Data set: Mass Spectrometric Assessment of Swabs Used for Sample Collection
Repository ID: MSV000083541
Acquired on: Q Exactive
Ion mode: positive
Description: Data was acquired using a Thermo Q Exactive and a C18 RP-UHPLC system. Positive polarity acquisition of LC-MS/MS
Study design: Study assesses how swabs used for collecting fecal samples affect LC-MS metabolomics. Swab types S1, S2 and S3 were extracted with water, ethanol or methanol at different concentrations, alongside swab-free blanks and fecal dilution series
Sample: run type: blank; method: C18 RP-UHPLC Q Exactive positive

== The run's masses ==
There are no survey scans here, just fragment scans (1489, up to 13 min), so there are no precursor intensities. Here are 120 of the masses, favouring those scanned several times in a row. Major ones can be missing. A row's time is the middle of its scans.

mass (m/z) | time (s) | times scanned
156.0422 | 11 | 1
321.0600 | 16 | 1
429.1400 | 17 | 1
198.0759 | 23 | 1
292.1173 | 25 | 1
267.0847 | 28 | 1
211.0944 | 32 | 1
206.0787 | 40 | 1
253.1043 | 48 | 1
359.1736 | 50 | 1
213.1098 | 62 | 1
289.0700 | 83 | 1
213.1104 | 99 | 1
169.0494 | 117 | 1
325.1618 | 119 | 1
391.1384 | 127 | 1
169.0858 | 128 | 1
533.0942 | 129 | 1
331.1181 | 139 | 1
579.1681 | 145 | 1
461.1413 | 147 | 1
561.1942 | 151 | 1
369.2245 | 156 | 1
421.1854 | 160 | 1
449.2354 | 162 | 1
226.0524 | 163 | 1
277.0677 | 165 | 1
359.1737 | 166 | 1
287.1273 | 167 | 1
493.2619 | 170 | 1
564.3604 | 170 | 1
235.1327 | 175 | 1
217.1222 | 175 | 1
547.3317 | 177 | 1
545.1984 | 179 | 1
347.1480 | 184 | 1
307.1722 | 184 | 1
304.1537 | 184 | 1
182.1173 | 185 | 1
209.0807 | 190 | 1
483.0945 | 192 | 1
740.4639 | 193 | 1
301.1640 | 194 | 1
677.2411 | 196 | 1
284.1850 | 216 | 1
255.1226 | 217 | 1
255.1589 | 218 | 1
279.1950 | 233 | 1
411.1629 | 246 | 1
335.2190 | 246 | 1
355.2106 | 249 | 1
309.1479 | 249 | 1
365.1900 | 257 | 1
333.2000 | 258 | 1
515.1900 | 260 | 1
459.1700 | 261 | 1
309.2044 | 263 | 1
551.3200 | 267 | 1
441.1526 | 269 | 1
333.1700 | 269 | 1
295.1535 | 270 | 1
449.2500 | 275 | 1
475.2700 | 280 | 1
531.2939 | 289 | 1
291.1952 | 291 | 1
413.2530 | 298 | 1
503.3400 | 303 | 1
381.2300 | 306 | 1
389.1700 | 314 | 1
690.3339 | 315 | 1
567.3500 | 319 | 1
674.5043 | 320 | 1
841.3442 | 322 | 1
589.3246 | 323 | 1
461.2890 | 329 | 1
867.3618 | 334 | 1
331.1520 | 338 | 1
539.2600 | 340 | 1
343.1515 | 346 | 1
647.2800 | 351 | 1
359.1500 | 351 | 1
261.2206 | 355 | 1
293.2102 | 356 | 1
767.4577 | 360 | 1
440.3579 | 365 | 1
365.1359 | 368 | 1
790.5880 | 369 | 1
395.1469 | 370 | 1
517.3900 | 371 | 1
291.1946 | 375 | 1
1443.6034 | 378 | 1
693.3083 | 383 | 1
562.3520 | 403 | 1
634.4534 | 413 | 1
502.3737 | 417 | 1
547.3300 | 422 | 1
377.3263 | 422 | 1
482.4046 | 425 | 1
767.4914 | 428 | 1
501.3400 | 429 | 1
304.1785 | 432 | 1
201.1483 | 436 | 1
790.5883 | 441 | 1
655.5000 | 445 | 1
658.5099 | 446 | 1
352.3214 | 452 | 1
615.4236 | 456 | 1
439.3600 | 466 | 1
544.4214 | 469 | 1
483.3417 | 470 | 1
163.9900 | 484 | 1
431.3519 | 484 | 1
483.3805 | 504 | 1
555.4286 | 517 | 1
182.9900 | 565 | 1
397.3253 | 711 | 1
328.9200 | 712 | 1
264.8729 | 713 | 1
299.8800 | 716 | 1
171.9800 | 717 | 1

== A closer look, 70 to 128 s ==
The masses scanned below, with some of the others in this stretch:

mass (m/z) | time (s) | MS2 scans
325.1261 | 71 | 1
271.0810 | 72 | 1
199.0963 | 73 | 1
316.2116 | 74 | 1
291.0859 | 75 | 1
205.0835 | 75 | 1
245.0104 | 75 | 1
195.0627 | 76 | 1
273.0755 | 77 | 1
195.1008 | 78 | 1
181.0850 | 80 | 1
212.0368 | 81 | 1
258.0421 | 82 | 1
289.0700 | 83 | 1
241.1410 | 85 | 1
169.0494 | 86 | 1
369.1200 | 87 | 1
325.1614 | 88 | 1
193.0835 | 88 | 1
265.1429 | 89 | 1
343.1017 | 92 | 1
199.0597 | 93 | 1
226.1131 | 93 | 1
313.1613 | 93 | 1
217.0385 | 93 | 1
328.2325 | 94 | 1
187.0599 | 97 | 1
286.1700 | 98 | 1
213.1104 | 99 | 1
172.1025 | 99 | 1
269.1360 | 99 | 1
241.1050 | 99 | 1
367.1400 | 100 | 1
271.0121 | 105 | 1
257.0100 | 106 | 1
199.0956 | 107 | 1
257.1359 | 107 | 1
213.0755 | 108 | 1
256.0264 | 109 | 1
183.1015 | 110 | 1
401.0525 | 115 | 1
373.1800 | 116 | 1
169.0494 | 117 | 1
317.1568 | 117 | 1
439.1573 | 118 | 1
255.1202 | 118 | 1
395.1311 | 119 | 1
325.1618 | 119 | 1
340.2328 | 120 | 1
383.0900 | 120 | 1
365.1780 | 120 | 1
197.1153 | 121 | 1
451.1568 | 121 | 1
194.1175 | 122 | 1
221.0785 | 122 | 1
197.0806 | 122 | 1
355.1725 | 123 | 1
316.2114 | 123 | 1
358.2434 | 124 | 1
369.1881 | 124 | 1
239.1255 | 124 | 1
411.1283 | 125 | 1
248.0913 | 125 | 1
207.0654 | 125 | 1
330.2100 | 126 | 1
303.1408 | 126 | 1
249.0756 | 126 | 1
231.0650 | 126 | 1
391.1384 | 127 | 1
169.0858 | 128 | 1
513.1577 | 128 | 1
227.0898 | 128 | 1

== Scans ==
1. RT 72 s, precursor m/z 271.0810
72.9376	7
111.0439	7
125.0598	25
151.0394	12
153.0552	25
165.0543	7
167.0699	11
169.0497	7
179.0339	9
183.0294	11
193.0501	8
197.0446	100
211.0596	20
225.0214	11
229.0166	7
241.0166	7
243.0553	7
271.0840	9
The ion is C12H15O7+.

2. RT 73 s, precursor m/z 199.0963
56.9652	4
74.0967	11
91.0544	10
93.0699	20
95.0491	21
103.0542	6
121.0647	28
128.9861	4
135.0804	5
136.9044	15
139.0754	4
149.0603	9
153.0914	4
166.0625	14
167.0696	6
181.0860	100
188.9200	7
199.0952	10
Fragments: 181.0860 C10H13O3+, 121.0647 C8H9O+, 95.0491 C6H7O+. Ion C10H15O4+, likely [M+H]+ of C10H14O4; structure open.

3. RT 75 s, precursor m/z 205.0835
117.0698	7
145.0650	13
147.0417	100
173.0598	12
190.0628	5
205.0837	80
The ion is C10H14NaO3+.
Structure candidates for C10H14O3 [M+Na]+, most likely first: 2,2,6-trimethyl-7,7a-dihydro-3aH-1,3-benzodioxol-4-one, CC1=CC(=O)C2OC(C)(C)OC2C1 (0.08) | 2,2-dimethyl-4,4a,8,8a-tetrahydro-1,3-benzodioxin-5-one, CC1(C)OCC2C(=O)C=CCC2O1 (0.05) | 2,2,3a-trimethyl-4,7a-dihydro-1,3-benzodioxol-5-one, CC1(C)OC2C=CC(=O)CC2(C)O1 (0.04) | 2,2,7a-trimethyl-3a,4-dihydro-1,3-benzodioxol-5-one, CC1(C)OC2CC(=O)C=CC2(C)O1 (0.04) | something else (0.79)

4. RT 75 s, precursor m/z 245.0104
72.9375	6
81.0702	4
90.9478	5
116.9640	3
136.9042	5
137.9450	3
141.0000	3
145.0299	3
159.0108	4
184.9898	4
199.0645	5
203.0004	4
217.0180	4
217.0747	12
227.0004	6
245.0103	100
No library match. No confident formula. Losses from the precursor: H2O to 227.0004, C2H2O to 203.0004, C2H4O2 to 184.9898, C3H2O3 to 159.0108.

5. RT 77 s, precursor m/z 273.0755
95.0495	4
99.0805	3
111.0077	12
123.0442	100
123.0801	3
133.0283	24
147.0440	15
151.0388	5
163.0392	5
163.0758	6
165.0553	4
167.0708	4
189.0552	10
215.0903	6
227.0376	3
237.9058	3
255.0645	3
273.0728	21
Peaks explained: 189.0552 C11H9O3+, 151.0388 C8H7O3+, 147.0440 C9H7O2+, 133.0283 C8H5O2+, 123.0442 C7H7O2+, 111.0077 C5H3O3+. The ion is C15H13O5+.

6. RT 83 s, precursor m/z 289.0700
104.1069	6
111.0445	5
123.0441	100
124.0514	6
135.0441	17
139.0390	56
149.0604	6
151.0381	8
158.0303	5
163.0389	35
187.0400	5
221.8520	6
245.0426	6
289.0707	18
Ion C15H13O6+, likely [M+H]+ of C15H12O6; structure open.
Structure candidates, most likely first: O=C1Cc2c(O)cc(O)cc2OC1c1ccc(O)c(O)c1 as [M+H]+ (0.11) | Leucocyanidin, Oc1cc(O)c2c(c1)OC(c1ccc(O)c(O)c1)C(O)C2O as [M+H-H2O]+ (0.06) | something else (0.83)

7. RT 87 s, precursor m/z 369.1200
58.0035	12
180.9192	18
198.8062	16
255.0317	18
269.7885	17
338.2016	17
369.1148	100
Best ion formula, uncertain: C16H19ClN6NaO+.

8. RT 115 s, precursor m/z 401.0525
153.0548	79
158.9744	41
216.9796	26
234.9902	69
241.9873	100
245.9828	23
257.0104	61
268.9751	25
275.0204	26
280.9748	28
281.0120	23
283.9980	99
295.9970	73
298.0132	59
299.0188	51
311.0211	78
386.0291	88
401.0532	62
Likely metal adduct ion.

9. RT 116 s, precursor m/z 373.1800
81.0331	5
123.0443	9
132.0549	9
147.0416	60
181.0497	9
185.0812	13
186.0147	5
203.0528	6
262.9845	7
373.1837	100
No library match. No confident formula. Small ions: 132.0549 C7H6N3+, 123.0443 C7H7O2+.

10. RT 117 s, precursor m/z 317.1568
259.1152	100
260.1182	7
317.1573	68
Best ion formula, uncertain: C13H26NaO7+.

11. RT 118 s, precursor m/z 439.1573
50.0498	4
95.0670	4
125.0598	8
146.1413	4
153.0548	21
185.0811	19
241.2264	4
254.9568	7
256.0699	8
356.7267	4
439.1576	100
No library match. No confident formula. Small ions: 153.0548 C8H9O3+, 125.0598 C7H9O2+.

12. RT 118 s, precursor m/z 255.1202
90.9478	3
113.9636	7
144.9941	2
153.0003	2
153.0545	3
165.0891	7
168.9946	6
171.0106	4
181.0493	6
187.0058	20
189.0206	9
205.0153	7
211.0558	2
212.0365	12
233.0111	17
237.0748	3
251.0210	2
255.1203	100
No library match. No confident formula.

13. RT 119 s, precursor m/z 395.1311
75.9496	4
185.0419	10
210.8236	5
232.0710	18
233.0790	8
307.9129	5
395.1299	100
Tentatively Syringin, COc1cc(C=CCO)cc(OC)c1OC1OC(CO)C(O)C(O)C1O or a related isomer (C17H24O9, [M+Na]+).

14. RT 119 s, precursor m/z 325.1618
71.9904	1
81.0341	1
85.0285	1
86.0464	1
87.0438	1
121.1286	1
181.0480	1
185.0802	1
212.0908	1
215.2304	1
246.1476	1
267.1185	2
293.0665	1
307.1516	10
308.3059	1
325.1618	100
Fragment formulas: 307.1516 C15H24NaO5+, 181.0480 C7H10NaO4+. Best ion formula, uncertain: C15H26NaO6+.

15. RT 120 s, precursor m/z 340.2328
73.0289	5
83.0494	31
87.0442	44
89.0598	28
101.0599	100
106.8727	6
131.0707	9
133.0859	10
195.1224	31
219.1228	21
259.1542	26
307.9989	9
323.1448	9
Assigned ions: 259.1542 C13H23O5+, 195.1224 C8H19O5+, 101.0599 C5H9O2+, 89.0598 C4H9O2+, 87.0442 C4H7O2+, 83.0494 C5H7O+. Best ion formula, uncertain: C15H34NO7+.

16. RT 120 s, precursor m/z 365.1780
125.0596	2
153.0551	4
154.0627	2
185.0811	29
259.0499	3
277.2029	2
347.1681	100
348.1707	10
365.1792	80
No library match. Ranked ion formulas (unconfirmed): C14H30NaO9+, score 0.51; C20H29O4S+, score 0.34. Top candidate: [M+Na]+ of C14H30O9. Losses from the precursor: H2O to 347.1681.

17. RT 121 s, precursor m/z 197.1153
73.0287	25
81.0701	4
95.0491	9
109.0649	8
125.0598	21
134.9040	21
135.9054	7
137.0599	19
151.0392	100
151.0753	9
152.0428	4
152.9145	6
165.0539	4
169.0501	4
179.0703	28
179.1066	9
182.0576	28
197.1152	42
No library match. No confident formula. Small ions: 109.0649 C7H9O+, 73.0287 C3H5O2+.

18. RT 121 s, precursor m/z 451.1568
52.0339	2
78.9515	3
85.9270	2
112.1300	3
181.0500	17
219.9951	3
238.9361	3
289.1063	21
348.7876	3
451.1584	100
Best ion formula, uncertain: C20H28NaO10+.

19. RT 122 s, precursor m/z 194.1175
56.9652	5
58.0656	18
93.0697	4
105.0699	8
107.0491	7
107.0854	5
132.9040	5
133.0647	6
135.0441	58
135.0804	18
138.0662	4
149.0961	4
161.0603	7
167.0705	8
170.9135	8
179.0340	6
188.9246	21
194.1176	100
Ion C11H16NO2+, likely [M+H]+ of C11H15NO2; structure open.

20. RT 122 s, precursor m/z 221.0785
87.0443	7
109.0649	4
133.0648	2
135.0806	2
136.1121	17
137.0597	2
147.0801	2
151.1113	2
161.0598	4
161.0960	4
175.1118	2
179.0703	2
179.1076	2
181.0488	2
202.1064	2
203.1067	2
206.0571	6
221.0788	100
Best ion formula, uncertain: C10H14NaO4+. This spectrum alone may not be enough to confirm it.

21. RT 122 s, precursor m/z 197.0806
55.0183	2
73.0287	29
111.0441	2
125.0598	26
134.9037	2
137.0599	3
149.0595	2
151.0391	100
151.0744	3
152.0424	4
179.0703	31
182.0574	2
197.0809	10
Peaks explained: 179.0703 C10H11O3+, 151.0391 C8H7O3+, 125.0598 C7H9O2+, 73.0287 C3H5O2+. [M+H]+ of C10H12O4; best candidate, uncertain: beta-Hydroxypropiovanillone, COc1cc(C(=O)CCO)ccc1O. Likely class: Organooxygen compounds.
Structure candidates for C10H12O4 [M+H]+, most likely first: beta-Hydroxypropiovanillone, COc1cc(C(=O)CCO)ccc1O (0.57) | 3-hydroxy-1-(3-hydroxy-4-methoxyphenyl)propan-1-one, COc1ccc(C(=O)CCO)cc1O (0.03) | something else (0.40)

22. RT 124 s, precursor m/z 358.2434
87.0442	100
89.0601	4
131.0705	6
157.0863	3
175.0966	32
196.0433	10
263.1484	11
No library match. No confident formula. Small ions: 131.0705 C6H11O3+, 87.0442 C4H7O2+.

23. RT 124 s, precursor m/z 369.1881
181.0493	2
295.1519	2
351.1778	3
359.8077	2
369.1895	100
Best ion formula, uncertain: C17H30NaO7+.

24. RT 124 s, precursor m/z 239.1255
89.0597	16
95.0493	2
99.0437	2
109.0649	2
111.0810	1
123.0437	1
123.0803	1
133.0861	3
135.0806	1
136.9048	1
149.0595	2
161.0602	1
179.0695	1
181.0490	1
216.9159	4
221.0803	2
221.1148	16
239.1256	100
Assigned ions: 221.1148 C11H18NaO3+, 133.0861 C6H13O3+, 109.0649 C7H9O+, 99.0437 C5H7O2+, 95.0493 C6H7O+, 89.0597 C4H9O2+. Best ion formula, uncertain: C11H20NaO4+.

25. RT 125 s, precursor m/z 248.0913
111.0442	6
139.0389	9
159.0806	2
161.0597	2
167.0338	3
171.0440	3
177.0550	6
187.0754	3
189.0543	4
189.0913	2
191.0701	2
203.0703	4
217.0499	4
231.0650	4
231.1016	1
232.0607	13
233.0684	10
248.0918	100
The ion is C13H14NO4+.

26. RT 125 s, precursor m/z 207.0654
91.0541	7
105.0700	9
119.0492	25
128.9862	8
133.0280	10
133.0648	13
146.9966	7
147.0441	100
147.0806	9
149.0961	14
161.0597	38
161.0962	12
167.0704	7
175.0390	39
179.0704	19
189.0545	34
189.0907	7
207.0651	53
The ion is C11H11O4+.

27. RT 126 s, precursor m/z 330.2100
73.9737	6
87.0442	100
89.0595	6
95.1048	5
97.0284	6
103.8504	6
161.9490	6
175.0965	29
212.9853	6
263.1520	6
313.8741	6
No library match. Ranked ion formulas (unconfirmed): C17H32NO3S+, score 0.12. Small ions: 89.0595 C4H9O2+, 87.0442 C4H7O2+.

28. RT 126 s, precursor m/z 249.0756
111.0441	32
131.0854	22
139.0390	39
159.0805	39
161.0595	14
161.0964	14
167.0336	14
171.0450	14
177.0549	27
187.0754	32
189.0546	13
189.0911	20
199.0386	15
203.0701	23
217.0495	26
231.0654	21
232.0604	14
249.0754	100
Fragment formulas: 187.0754 C12H11O2+, 159.0805 C11H11O+, 139.0390 C7H7O3+, 111.0441 C6H7O2+. The ion is C13H13O5+.

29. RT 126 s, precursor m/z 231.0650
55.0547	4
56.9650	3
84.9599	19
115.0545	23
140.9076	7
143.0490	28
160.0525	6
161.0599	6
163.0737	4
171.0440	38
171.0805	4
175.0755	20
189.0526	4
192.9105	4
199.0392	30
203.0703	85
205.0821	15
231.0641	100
Assigned product ions: 203.0703 C12H11O3+, 199.0392 C12H7O3+, 175.0755 C11H11O2+, 171.0440 C11H7O2+, 143.0490 C10H7O+, 115.0545 C9H7+. The ion is C13H11O4+.

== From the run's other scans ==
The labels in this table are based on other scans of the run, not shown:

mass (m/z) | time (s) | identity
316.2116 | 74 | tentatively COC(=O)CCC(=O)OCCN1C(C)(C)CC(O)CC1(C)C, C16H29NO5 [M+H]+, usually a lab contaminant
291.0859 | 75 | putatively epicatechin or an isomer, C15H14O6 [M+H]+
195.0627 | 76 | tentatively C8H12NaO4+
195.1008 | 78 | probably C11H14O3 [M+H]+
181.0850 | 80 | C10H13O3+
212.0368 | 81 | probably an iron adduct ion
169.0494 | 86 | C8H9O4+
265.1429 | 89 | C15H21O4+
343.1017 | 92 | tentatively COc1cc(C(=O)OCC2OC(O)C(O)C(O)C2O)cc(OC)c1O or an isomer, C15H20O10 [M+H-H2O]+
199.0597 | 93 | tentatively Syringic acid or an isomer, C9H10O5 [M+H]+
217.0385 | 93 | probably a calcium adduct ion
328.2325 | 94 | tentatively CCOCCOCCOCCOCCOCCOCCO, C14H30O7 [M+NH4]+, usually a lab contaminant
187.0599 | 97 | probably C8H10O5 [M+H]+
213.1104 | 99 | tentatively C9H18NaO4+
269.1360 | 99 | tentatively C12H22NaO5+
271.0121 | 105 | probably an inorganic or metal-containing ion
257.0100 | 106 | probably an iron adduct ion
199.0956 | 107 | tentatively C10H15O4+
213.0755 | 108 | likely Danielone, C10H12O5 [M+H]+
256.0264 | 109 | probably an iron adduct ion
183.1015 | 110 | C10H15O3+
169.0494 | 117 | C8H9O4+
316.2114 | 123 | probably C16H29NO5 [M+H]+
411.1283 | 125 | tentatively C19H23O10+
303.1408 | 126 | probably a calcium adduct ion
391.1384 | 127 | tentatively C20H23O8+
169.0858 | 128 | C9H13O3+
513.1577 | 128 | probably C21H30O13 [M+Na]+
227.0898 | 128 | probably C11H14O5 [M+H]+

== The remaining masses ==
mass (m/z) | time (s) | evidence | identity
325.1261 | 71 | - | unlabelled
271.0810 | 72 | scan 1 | C12H15O7+
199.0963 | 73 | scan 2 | probably C10H14O4 [M+H]+
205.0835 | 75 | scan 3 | C10H14NaO3+
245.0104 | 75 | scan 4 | unlabelled
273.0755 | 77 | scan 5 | C15H13O5+
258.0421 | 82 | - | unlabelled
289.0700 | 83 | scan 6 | probably C15H12O6 [M+H]+
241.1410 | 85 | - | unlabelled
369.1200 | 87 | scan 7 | tentatively C16H19ClN6NaO+
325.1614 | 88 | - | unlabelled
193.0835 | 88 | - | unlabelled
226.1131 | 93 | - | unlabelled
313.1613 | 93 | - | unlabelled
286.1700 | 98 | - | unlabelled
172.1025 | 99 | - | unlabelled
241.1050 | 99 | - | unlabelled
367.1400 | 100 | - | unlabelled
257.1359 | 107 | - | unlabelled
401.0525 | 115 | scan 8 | probably a metal adduct ion
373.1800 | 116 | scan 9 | unlabelled
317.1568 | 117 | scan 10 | tentatively C13H26NaO7+
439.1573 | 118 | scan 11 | unlabelled
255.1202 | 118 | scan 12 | unlabelled
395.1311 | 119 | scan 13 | tentatively Syringin or an isomer, C17H24O9 [M+Na]+
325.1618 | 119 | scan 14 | tentatively C15H26NaO6+
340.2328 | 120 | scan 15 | tentatively C15H34NO7+
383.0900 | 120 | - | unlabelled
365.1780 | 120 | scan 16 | unlabelled
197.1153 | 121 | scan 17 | unlabelled
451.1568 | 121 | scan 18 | tentatively C20H28NaO10+
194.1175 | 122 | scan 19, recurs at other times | probably C11H15NO2 [M+H]+ (perhaps background, or a peak's tail)
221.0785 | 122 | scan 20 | tentatively C10H14NaO4+
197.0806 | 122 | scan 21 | tentatively beta-Hydroxypropiovanillone, C10H12O4 [M+H]+
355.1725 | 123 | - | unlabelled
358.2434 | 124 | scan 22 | unlabelled
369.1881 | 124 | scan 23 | tentatively C17H30NaO7+
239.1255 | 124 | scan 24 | tentatively C11H20NaO4+
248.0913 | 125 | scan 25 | C13H14NO4+
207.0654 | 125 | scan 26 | C11H11O4+
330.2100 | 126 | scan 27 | unlabelled
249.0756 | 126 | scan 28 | C13H13O5+
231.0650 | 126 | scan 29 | C13H11O4+